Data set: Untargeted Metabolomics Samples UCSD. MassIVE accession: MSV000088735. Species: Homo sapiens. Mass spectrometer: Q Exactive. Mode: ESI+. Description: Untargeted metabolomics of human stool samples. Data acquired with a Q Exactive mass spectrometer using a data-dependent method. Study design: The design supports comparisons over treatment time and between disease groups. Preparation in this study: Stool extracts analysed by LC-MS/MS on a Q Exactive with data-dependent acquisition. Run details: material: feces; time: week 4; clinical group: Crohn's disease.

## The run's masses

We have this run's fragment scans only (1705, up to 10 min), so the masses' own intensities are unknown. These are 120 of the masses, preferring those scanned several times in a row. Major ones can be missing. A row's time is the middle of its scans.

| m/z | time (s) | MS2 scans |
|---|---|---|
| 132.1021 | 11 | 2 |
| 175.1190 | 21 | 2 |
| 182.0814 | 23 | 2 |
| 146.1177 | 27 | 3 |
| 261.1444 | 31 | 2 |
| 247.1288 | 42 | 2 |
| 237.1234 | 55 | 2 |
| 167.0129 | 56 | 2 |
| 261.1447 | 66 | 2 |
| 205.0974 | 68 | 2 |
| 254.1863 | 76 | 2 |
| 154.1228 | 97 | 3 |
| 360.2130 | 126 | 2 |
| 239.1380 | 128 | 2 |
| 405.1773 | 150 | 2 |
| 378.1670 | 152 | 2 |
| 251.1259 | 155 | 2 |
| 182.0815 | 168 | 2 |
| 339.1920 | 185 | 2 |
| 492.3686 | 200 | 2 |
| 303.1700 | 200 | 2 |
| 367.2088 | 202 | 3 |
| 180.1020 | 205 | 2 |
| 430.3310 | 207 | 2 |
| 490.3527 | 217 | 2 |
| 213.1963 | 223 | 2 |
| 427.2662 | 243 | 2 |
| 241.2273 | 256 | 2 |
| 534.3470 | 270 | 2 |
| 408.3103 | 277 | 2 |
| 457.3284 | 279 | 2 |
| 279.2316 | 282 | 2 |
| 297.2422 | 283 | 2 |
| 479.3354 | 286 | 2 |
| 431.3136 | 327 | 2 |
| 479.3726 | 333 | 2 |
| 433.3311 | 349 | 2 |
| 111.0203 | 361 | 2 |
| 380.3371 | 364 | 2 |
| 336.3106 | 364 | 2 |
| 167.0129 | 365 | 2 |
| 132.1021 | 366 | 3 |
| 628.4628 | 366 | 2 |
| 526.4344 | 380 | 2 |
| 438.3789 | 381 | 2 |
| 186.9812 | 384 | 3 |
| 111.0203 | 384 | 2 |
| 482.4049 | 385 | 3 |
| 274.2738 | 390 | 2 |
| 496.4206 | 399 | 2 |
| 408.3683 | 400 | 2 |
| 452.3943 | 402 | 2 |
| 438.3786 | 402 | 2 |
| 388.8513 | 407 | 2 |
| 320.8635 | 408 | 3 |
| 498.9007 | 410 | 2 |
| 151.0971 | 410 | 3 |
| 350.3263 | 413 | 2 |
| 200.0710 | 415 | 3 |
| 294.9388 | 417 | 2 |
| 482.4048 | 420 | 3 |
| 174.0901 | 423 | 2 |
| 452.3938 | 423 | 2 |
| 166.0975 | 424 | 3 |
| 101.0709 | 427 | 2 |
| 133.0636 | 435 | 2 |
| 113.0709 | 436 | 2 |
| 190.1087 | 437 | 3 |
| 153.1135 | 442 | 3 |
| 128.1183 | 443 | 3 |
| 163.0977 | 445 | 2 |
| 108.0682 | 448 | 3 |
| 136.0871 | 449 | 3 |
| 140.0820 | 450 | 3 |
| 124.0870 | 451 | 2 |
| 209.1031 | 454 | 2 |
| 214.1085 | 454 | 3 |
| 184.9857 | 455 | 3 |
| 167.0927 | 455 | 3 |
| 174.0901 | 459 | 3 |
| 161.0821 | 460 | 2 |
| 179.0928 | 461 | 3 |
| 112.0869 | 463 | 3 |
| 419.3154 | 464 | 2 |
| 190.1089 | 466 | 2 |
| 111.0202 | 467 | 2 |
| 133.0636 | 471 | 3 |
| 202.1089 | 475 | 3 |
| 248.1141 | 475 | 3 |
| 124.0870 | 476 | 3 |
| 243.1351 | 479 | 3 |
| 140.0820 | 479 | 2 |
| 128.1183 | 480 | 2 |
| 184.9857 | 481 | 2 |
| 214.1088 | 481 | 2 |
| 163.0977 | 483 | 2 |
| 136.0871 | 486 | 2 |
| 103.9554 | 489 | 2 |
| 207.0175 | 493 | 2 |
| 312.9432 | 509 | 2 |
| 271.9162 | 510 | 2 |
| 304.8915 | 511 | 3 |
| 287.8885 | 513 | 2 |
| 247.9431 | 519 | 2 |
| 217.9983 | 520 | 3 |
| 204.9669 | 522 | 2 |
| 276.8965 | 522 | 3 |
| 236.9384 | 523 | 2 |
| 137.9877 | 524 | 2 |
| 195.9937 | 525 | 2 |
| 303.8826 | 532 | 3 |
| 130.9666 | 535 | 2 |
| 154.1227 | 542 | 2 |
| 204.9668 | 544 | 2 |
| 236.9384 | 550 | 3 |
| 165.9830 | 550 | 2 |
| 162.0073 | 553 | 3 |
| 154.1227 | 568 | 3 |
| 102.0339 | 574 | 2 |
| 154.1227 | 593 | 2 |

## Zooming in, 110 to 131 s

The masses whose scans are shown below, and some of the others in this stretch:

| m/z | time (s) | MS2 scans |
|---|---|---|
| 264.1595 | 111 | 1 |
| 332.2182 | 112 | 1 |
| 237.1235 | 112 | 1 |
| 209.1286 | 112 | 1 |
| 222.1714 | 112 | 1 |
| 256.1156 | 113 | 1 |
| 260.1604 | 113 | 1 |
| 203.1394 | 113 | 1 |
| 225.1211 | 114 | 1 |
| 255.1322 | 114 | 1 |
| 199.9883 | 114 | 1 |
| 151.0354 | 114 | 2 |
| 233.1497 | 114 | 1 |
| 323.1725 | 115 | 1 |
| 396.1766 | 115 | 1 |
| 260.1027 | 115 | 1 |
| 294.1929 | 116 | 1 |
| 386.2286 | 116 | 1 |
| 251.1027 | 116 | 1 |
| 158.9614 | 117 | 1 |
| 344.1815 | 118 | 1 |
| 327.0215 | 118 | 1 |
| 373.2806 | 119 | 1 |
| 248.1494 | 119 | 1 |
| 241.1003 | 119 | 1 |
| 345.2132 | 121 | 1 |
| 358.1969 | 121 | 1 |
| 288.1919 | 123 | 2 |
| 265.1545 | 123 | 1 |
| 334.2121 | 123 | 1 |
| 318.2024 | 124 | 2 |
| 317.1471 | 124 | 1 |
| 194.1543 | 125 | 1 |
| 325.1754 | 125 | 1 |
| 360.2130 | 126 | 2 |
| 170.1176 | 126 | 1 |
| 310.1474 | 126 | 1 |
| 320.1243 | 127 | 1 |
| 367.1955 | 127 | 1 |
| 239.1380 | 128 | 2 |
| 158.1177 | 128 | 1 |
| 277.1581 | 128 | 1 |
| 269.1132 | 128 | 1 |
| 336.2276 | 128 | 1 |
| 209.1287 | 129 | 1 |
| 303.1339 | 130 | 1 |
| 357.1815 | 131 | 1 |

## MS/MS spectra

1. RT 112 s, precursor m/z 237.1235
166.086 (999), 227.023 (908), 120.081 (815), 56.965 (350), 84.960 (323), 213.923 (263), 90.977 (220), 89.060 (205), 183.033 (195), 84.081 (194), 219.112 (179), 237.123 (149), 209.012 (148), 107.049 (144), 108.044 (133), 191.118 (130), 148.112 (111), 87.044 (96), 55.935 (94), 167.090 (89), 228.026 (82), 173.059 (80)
Tentatively Ala-phe, CC(N)C(=O)NC(Cc1ccccc1)C(=O)O or a related isomer (C12H16N2O3, [M+H]+). (p = 0.57). Likely class: Carboxylic acids and derivatives.
Structure candidates for C12H16N2O3 [M+H]+, most likely first: Ala-phe, CC(N)C(=O)NC(Cc1ccccc1)C(=O)O 34%; beta-Ala-Phe, NCCC(=O)NC(Cc1ccccc1)C(=O)O 13%; none of these 53%
Peak formulas, by exact mass: 237.123: C12H17N2O3+ precursor; 219.112: C12H15N2O2+; 191.118: C11H15N2O+; 173.059: C11H9O2+; 166.086: C9H12NO2+; 148.112: C10H14N+; 120.081: C8H10N+; 108.044: C6H6NO+; 107.049: C7H7O+; 87.044: C4H7O2+; 84.081: C5H10N+

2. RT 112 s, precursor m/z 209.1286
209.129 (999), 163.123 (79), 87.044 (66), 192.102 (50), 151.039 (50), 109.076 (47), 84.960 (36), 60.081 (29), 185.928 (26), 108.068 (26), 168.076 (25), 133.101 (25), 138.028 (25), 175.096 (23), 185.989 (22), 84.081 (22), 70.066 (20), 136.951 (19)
The ion is C11H17N2O2+. (p = 0.97).
Peak formulas, by exact mass: 209.129: C11H17N2O2+ precursor; 192.102: C11H14NO2+; 163.123: C10H15N2+; 133.101: C10H13+; 109.076: C6H9N2+; 108.068: C6H8N2+•; 87.044: C4H7O2+; 84.081: C5H10N+; 70.066: C4H8N+; 60.081: C3H10N+

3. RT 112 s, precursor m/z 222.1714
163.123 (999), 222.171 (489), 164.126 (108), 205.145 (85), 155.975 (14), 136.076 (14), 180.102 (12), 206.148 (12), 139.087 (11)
C11H20N5+; most likely C11H19N5 as [M+H]+. No structure assigned. (p = 0.98). Likely class: Diazines.
Peak formulas, by exact mass: 222.171: C11H20N5+ precursor; 205.145: C11H17N4+; 163.123: C10H15N2+

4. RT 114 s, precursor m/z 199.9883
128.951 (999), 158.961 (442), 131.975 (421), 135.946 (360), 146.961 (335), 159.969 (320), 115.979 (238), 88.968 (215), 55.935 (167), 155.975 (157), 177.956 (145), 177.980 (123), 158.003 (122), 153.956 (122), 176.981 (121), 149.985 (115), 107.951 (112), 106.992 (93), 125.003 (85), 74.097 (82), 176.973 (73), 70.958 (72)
Likely inorganic or metal-containing ion. (p = 0.80)

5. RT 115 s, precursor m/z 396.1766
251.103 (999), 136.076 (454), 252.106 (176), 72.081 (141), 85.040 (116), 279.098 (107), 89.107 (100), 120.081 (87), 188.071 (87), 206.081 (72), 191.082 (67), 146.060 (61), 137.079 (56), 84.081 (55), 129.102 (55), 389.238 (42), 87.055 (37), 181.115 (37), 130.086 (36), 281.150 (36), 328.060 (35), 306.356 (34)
Tentatively Asp-Tyr-Val, CC(C)C(NC(=O)C(Cc1ccc(O)cc1)NC(=O)C(N)CC(=O)O)C(=O)O or a related isomer (C18H25N3O7, [M+H]+). (p = 0.62).
Peak formulas, by exact mass: 279.098: C13H15N2O5+; 251.103: C12H15N2O4+; 206.081: C11H12NO3+; 191.082: C10H11N2O2+; 188.071: C11H10NO2+; 146.060: C9H8NO+; 136.076: C8H10NO+; 129.102: C6H13N2O+; 120.081: C8H10N+; 89.107: C4H13N2+; 85.040: C3H5N2O+; 84.081: C5H10N+; 72.081: C4H10N+

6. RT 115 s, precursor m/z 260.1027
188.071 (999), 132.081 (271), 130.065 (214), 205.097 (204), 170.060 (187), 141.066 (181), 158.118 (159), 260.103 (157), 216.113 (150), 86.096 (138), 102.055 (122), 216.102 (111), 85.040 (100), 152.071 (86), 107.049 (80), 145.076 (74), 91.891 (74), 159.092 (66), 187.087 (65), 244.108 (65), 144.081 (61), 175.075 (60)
Tentative composition C13H14N3O3+. (p = 0.78).
Peak formulas, by exact mass: 260.103: C13H14N3O3+ precursor; 216.113: C12H14N3O+; 205.097: C11H13N2O2+; 188.071: C11H10NO2+; 187.087: C11H11N2O+; 175.075: C11H11O2+; 170.060: C11H8NO+; 159.092: C10H11N2+; 152.071: C8H10NO2+; 145.076: C9H9N2+; 144.081: C10H10N+; 141.066: C6H9N2O2+; 132.081: C9H10N+; 130.065: C9H8N+; 107.049: C7H7O+; 102.055: C4H8NO2+; 85.040: C3H5N2O+

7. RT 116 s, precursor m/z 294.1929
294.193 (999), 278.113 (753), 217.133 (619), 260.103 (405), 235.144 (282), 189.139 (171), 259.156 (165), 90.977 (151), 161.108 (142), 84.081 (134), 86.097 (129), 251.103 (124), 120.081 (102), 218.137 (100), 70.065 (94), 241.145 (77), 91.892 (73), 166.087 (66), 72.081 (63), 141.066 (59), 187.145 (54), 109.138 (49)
Precursor loses H2O + NH3 to 259.156. Small ions: 161.108 C10H13N2+, 141.066 C6H9N2O2+, 120.081 C8H10N+, 86.097 C5H12N+, 84.081 C5H10N+, 72.081 C4H10N+, 70.065 C4H8N+. Formula: undetermined. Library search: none.

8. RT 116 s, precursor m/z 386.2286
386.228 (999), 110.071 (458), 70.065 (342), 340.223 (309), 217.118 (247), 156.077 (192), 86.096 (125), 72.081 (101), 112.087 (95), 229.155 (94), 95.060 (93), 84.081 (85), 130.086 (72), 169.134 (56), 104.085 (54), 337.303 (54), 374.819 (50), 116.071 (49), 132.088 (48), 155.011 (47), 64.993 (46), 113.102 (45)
Tentative composition C18H32N3O6+. (p = 0.74).
Peak formulas, by exact mass: 386.228: C18H32N3O6+ precursor; 340.223: C17H30N3O4+; 229.155: C11H21N2O3+; 217.118: C9H17N2O4+; 169.134: C9H17N2O+; 156.077: C6H10N3O2+; 130.086: C6H12NO2+; 116.071: C5H10NO2+; 112.087: C5H10N3+; 110.071: C5H8N3+; 95.060: C5H7N2+; 86.096: C5H12N+; 84.081: C5H10N+; 72.081: C4H10N+; 70.065: C4H8N+

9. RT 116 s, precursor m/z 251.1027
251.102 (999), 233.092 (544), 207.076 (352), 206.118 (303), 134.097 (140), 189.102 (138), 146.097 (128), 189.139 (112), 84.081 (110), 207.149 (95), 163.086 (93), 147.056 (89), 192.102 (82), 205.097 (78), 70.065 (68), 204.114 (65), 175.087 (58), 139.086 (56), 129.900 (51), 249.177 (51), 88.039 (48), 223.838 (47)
The ion is C12H15N2O4+. (p = 0.96).
Peak formulas, by exact mass: 251.102: C12H15N2O4+ precursor; 233.092: C12H13N2O3+; 207.076: C10H11N2O3+; 205.097: C11H13N2O2+; 192.102: C11H14NO2+; 189.102: C11H13N2O+; 175.087: C10H11N2O+; 163.086: C9H11N2O+; 147.056: C8H7N2O+; 146.097: C10H12N+; 139.086: C7H11N2O+; 134.097: C9H12N+; 88.039: C3H6NO2+; 84.081: C5H10N+; 70.065: C4H8N+

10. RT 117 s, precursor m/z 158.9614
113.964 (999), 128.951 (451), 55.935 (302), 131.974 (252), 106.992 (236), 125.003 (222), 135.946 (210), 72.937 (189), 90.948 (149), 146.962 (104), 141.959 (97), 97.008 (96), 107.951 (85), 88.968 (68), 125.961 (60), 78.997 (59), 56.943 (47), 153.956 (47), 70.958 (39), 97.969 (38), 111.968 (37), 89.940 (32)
Likely salt cluster ion. (p = 0.80)

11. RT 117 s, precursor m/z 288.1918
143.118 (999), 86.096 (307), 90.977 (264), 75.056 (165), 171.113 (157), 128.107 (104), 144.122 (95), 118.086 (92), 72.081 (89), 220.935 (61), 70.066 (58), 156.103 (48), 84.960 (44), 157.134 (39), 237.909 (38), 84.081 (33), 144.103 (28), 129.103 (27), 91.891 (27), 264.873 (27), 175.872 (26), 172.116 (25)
C13H26N3O4+; most likely C13H25N3O4 as [M+H]+. No structure assigned. (p = 0.98).
Structure candidates for C13H25N3O4 [M+H]+, most likely first: Gly-Ile-Val, CCC(C)C(NC(=O)CN)C(=O)NC(C(=O)O)C(C)C 21%; Gly-Leu-Val, CC(C)CC(NC(=O)CN)C(=O)NC(C(=O)O)C(C)C 10%; none of these 69%
Peak formulas, by exact mass: 171.113: C8H15N2O2+; 156.103: C8H14NO2+; 143.118: C7H15N2O+; 128.107: C7H14NO+; 118.086: C5H12NO2+; 86.096: C5H12N+; 75.056: C2H7N2O+; 72.081: C4H10N+; 70.066: C4H8N+

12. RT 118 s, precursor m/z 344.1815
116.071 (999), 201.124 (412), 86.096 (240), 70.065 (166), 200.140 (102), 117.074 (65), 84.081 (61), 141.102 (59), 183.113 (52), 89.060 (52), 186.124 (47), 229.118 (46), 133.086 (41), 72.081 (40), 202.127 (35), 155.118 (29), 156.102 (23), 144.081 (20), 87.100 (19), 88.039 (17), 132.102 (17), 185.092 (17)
Tentatively Asp-Ile-Pro, CCC(C)C(NC(=O)C(N)CC(=O)O)C(=O)N1CCCC1C(=O)O or a related isomer (C15H25N3O6, [M+H]+). (p = 0.56). Likely class: Carboxylic acids and derivatives.
Peak formulas, by exact mass: 229.118: C10H17N2O4+; 201.124: C9H17N2O3+; 200.140: C9H18N3O2+; 186.124: C8H16N3O2+; 183.113: C9H15N2O2+; 141.102: C7H13N2O+; 133.086: C6H13O3+; 116.071: C5H10NO2+; 89.060: C4H9O2+; 86.096: C5H12N+; 84.081: C5H10N+; 72.081: C4H10N+; 70.065: C4H8N+

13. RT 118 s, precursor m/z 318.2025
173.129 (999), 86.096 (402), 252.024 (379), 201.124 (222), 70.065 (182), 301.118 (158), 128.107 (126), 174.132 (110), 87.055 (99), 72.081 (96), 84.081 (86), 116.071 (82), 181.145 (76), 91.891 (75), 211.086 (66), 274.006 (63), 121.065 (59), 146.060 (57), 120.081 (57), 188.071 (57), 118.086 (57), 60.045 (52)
C14H28N3O5+; most likely C14H27N3O5 as [M+H]+. No structure assigned. (p = 0.94). Likely class: Carboxylic acids and derivatives.
Structure candidates for C14H27N3O5 [M+H]+, most likely first: Ser-Ile-Val, CCC(C)C(NC(=O)C(N)CO)C(=O)NC(C(=O)O)C(C)C 35%; Ser-Leu-Val, CC(C)CC(NC(=O)C(N)CO)C(=O)NC(C(=O)O)C(C)C 11%; none of these 54%
Peak formulas, by exact mass: 201.124: C9H17N2O3+; 173.129: C8H17N2O2+; 146.060: C9H8NO+; 128.107: C7H14NO+; 121.065: C8H9O+; 120.081: C8H10N+; 118.086: C5H12NO2+; 116.071: C5H10NO2+; 87.055: C3H7N2O+; 86.096: C5H12N+; 84.081: C5H10N+; 72.081: C4H10N+; 70.065: C4H8N+; 60.045: C2H6NO+

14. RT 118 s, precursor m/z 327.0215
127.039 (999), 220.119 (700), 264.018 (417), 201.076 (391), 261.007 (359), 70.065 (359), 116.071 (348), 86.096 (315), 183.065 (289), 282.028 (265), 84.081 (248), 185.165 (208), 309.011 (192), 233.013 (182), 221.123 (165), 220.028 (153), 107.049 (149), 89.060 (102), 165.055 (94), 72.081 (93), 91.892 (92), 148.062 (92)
Tentative composition C11H11N4O4S2+. This scan alone may not settle the call.

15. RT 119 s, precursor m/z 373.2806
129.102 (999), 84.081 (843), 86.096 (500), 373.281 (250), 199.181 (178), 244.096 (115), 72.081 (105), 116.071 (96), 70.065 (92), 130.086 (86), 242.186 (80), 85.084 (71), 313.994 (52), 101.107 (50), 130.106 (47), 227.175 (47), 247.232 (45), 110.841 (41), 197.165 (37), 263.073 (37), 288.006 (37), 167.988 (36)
Tentatively Lys-Ile-Leu, CCC(C)C(NC(=O)C(N)CCCCN)C(=O)NC(CC(C)C)C(=O)O or a related isomer (C18H36N4O4, [M+H]+). (p = 0.52). Likely class: Polypeptides.
Peak formulas, by exact mass: 373.281: C18H37N4O4+ precursor; 242.186: C12H24N3O2+; 227.175: C12H23N2O2+; 199.181: C11H23N2O+; 130.086: C6H12NO2+; 129.102: C6H13N2O+; 116.071: C5H10NO2+; 101.107: C5H13N2+; 86.096: C5H12N+; 84.081: C5H10N+; 72.081: C4H10N+; 70.065: C4H8N+

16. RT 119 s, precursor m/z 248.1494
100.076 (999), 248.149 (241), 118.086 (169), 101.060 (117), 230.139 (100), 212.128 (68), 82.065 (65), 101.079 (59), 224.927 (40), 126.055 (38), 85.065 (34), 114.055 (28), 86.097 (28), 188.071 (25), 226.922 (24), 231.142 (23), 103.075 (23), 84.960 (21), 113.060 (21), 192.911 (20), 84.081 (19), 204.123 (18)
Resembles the [M+H]+ spectrum of Hopantenic acid (CC(C)(CO)C(O)C(=O)NCCCC(=O)O, m/z 234.1336); the precursor differs by +CH2. So [M+H]+ of C11H21NO5. Treat the relationship as a lead only.
Peak formulas, by exact mass: 248.149: C11H22NO5+ precursor; 230.139: C11H20NO4+; 212.128: C11H18NO3+; 126.055: C6H8NO2+; 118.086: C5H12NO2+; 113.060: C6H9O2+; 103.075: C5H11O2+; 101.060: C5H9O2+; 100.076: C5H10NO+; 85.065: C5H9O+

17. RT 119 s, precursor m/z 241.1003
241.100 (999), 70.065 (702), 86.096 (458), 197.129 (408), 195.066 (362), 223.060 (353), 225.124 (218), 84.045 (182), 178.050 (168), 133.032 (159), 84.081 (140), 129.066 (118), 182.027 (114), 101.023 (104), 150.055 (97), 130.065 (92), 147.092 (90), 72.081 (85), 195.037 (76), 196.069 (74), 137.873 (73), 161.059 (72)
Tentative composition C11H17N2O2S+. (p = 0.53).
Peak formulas, by exact mass: 241.100: C11H17N2O2S+ precursor; 197.129: C10H17N2O2+; 182.027: C8H8NO2S+; 161.059: C10H9O2+; 150.055: C8H8NO2+; 147.092: C9H11N2+; 133.032: C5H9O2S+; 130.065: C9H8N+; 129.066: C5H9N2O2+; 86.096: C5H12N+; 84.081: C5H10N+; 84.045: C4H6NO+; 72.081: C4H10N+; 70.065: C4H8N+

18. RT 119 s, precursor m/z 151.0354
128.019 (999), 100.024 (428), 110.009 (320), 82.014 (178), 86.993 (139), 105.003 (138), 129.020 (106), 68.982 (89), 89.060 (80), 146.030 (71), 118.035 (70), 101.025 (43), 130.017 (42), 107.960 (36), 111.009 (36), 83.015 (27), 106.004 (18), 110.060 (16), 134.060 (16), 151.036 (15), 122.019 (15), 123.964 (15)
Reads as magnesium adduct ion (MgC5H7N2O2+). (p = 0.79)

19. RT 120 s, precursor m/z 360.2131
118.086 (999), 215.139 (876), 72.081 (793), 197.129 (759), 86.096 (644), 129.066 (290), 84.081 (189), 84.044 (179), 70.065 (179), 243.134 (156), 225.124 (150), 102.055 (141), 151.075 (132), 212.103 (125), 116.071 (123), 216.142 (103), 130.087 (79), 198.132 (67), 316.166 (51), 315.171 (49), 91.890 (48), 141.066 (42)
Tentatively Glu-Ile-Val, CCC(C)C(NC(=O)C(N)CCC(=O)O)C(=O)NC(C(=O)O)C(C)C or a related isomer (C16H29N3O6, [M+H]+). (p = 0.51). Likely class: Polypeptides.
Structure candidates for C16H29N3O6 [M+H]+, most likely first: Glu-Ile-Val, CCC(C)C(NC(=O)C(N)CCC(=O)O)C(=O)NC(C(=O)O)C(C)C 34%; Glu-Leu-Val, CC(C)CC(NC(=O)C(N)CCC(=O)O)C(=O)NC(C(=O)O)C(C)C 9%; none of these 57%
Peak formulas, by exact mass: 243.134: C11H19N2O4+; 225.124: C11H17N2O3+; 215.139: C10H19N2O3+; 212.103: C9H14N3O3+; 197.129: C10H17N2O2+; 151.075: C9H11O2+; 141.066: C6H9N2O2+; 130.087: C6H12NO2+; 129.066: C5H9N2O2+; 118.086: C5H12NO2+; 116.071: C5H10NO2+; 102.055: C4H8NO2+; 86.096: C5H12N+; 84.081: C5H10N+; 84.044: C4H6NO+; 72.081: C4H10N+; 70.065: C4H8N+

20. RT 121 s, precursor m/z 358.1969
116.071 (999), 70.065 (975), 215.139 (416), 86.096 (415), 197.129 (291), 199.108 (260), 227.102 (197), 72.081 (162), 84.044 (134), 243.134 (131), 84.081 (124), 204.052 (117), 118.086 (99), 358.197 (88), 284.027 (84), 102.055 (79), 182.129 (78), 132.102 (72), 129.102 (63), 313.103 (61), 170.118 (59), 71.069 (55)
C16H28N3O6+; most likely C16H27N3O6 as [M+H]+. No structure assigned. (p = 0.97). Likely class: Carboxylic acids and derivatives.
Structure candidates for C16H27N3O6 [M+H]+, most likely first: Glu-Leu-Pro, CC(C)CC(NC(=O)C(N)CCC(=O)O)C(=O)N1CCCC1C(=O)O 9%; Ile-Glu-Pro, CCC(C)C(N)C(=O)NC(CCC(=O)O)C(=O)N1CCCC1C(=O)O 5%; Leu-Glu-Pro, CC(C)CC(N)C(=O)NC(CCC(=O)O)C(=O)N1CCCC1C(=O)O 4%; Glu-Ile-Pro, CCC(C)C(NC(=O)C(N)CCC(=O)O)C(=O)N1CCCC1C(=O)O 3%; none of these 79%
Peak formulas, by exact mass: 358.197: C16H28N3O6+ precursor; 243.134: C11H19N2O4+; 227.102: C10H15N2O4+; 215.139: C10H19N2O3+; 199.108: C9H15N2O3+; 197.129: C10H17N2O2+; 182.129: C9H16N3O+; 170.118: C9H16NO2+; 132.102: C6H14NO2+; 129.102: C6H13N2O+; 118.086: C5H12NO2+; 116.071: C5H10NO2+; 102.055: C4H8NO2+; 86.096: C5H12N+; 84.081: C5H10N+; 84.044: C4H6NO+; 72.081: C4H10N+; 70.065: C4H8N+

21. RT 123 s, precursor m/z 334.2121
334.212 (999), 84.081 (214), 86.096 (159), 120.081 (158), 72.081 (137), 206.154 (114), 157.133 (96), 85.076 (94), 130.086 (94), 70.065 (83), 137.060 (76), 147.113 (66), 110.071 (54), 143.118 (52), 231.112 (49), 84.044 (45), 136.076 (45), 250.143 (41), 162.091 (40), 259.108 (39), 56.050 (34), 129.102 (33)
C18H28N3O3+; most likely C18H27N3O3 as [M+H]+. No structure assigned. This scan alone may not settle the call. (p = 0.78).
Structure candidates for C18H27N3O3 [M+H]+, most likely first: CC(=O)NCCCNCCCCNC(=O)C=Cc1ccc(O)cc1 (in silico) 14%; none of these 86%
Peak formulas, by exact mass: 334.212: C18H28N3O3+ precursor; 250.143: C14H20NO3+; 231.112: C13H15N2O2+; 206.154: C13H20NO+; 162.091: C10H12NO+; 157.133: C8H17N2O+; 147.113: C6H15N2O2+; 143.118: C7H15N2O+; 137.060: C8H9O2+; 136.076: C8H10NO+; 130.086: C6H12NO2+; 129.102: C6H13N2O+; 120.081: C8H10N+; 110.071: C5H8N3+; 86.096: C5H12N+; 85.076: C4H9N2+; 84.081: C5H10N+; 84.044: C4H6NO+; 72.081: C4H10N+; 70.065: C4H8N+; 56.050: C3H6N+

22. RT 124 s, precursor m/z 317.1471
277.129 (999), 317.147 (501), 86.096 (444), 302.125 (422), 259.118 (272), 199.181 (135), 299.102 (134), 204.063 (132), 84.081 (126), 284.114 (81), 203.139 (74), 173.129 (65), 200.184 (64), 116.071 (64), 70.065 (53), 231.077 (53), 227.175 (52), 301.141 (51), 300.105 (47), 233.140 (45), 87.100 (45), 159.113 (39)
Tentatively H-Leu-Tyr-OH, CC(C)CC(N)C(=O)NC(Cc1ccc(O)cc1)C(=O)O or a related isomer (C15H22N2O4, [M+Na]+). (p = 0.57). Likely class: Carboxylic acids and derivatives.
Structure candidates for C15H22N2O4 [M+Na]+, most likely first: H-Leu-Tyr-OH, CC(C)CC(N)C(=O)NC(Cc1ccc(O)cc1)C(=O)O 6%; H-Tyr-Ile-OH, CCC(C)C(NC(=O)C(N)Cc1ccc(O)cc1)C(=O)O 5%; H-Tyr-Leu-OH, CC(C)CC(NC(=O)C(N)Cc1ccc(O)cc1)C(=O)O 4%; Ile-Tyr, CCC(C)C(N)C(=O)NC(Cc1ccc(O)cc1)C(=O)O 4%; none of these 81%
Peak formulas, by exact mass: 317.147: C15H22N2NaO4+ precursor; 302.125: C14H19N2NaO4+•; 277.129: C13H20NNaO4+•; 259.118: C13H18NNaO3+•; 204.063: C9H11NNaO3+; 203.139: C9H19N2O3+; 173.129: C8H17N2O2+; 116.071: C5H10NO2+; 86.096: C5H12N+; 84.081: C5H10N+; 70.065: C4H8N+

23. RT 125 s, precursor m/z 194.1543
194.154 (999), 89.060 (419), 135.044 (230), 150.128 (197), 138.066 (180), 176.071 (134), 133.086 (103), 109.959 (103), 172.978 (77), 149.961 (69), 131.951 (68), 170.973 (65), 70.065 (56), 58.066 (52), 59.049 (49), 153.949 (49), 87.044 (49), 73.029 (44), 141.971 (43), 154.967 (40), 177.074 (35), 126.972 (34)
Tentative composition C12H20NO+. This spectrum alone may not be enough to confirm it.

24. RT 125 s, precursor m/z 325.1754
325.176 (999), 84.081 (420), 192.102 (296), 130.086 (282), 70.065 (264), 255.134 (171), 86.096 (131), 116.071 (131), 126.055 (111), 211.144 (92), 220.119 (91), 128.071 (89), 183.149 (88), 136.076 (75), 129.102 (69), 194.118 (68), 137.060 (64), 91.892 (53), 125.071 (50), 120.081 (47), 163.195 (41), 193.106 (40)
Tentative composition C16H25N2O5+. (p = 0.85). Likely class: Carboxylic acids and derivatives. This scan alone may not settle the call.
Peak formulas, by exact mass: 325.176: C16H25N2O5+ precursor; 255.134: C12H19N2O4+; 211.144: C11H19N2O2+; 194.118: C11H16NO2+; 192.102: C11H14NO2+; 183.149: C10H19N2O+; 137.060: C8H9O2+; 136.076: C8H10NO+; 130.086: C6H12NO2+; 129.102: C6H13N2O+; 128.071: C6H10NO2+; 126.055: C6H8NO2+; 125.071: C6H9N2O+; 120.081: C8H10N+; 116.071: C5H10NO2+; 86.096: C5H12N+; 84.081: C5H10N+; 70.065: C4H8N+

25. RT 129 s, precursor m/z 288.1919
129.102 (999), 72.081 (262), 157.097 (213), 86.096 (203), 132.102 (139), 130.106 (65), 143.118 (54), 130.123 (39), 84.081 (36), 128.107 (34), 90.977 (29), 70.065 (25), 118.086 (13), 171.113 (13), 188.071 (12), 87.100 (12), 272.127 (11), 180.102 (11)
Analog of ValylIsoleucine (CCC(C)C(NC(=O)C(N)C(C)C)C(=O)O); mass difference +57.0215, +C2H3NO. Likely C13H25N3O4, observed as [M+H]+. The formula is firmer than the structure.
Peak formulas, by exact mass: 143.118: C7H15N2O+; 132.102: C6H14NO2+; 129.102: C6H13N2O+; 86.096: C5H12N+; 84.081: C5H10N+; 72.081: C4H10N+; 70.065: C4H8N+

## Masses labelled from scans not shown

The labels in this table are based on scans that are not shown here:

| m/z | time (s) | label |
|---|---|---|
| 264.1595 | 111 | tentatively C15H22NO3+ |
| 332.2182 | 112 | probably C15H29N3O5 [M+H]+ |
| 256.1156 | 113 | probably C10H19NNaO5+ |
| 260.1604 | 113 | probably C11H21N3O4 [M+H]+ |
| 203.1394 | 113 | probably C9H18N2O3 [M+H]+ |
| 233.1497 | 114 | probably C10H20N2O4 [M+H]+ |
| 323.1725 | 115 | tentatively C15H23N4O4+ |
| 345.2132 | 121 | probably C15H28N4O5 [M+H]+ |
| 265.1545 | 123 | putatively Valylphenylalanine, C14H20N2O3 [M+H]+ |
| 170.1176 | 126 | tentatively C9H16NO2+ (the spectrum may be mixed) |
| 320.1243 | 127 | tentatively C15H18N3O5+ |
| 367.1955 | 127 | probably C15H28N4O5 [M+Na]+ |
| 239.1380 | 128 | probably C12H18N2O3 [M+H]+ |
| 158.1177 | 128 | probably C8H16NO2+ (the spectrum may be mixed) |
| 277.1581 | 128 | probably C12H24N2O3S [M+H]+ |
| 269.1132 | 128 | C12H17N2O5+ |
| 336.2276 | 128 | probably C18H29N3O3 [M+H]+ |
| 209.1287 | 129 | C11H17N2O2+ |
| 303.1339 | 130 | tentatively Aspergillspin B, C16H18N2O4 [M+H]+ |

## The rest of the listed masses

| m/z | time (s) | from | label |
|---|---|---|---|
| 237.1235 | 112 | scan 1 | tentatively Ala-phe or an isomer, C12H16N2O3 [M+H]+ |
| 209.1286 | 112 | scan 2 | C11H17N2O2+ |
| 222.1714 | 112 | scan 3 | probably C11H19N5 [M+H]+ |
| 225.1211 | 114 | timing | probably [M+Na]+ of the molecule that gives 203.1394 (C9H18N2O3) |
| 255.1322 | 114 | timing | probably [M+Na]+ of the molecule that gives 233.1497 (C10H20N2O4) |
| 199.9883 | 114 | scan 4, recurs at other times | probably an inorganic or metal-containing ion (perhaps background, or a peak's tail) |
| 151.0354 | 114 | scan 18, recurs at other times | probably a magnesium adduct ion (perhaps background, or a peak's tail) |
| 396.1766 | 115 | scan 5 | tentatively Asp-Tyr-Val or an isomer, C18H25N3O7 [M+H]+ |
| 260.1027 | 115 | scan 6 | tentatively C13H14N3O3+ |
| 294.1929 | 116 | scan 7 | unlabelled |
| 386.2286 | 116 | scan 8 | tentatively C18H32N3O6+ |
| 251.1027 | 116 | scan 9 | C12H15N2O4+ |
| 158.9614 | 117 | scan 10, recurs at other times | probably a salt cluster ion (perhaps background, or a peak's tail) |
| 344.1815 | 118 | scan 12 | tentatively Asp-Ile-Pro or an isomer, C15H25N3O6 [M+H]+ |
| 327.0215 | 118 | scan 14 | tentatively C11H11N4O4S2+ |
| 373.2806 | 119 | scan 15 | tentatively Lys-Ile-Leu or an isomer, C18H36N4O4 [M+H]+ |
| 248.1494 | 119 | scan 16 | probably C11H21NO5 [M+H]+ |
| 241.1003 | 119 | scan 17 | tentatively C11H17N2O2S+ |
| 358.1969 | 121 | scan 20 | probably C16H27N3O6 [M+H]+ |
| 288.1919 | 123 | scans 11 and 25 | probably C13H25N3O4 [M+H]+ |
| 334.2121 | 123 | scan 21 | probably C18H27N3O3 [M+H]+ |
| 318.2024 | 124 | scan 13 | probably C14H27N3O5 [M+H]+ |
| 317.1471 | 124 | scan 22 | tentatively H-Leu-Tyr-OH or an isomer, C15H22N2O4 [M+Na]+ |
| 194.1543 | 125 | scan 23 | tentatively C12H20NO+ |
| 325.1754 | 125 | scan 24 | tentatively C16H25N2O5+ |
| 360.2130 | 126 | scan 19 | tentatively Glu-Ile-Val or an isomer, C16H29N3O6 [M+H]+ |
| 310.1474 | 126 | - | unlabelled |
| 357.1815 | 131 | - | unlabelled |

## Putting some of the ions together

- At 113 s, 2 masses probably come from one molecule, C9H18N2O3: 203.1394 [M+H]+ and 225.1211 [M+Na]+.
- At 114 s, 2 masses probably come from one molecule, C10H20N2O4: 233.1497 [M+H]+ and 255.1322 [M+Na]+.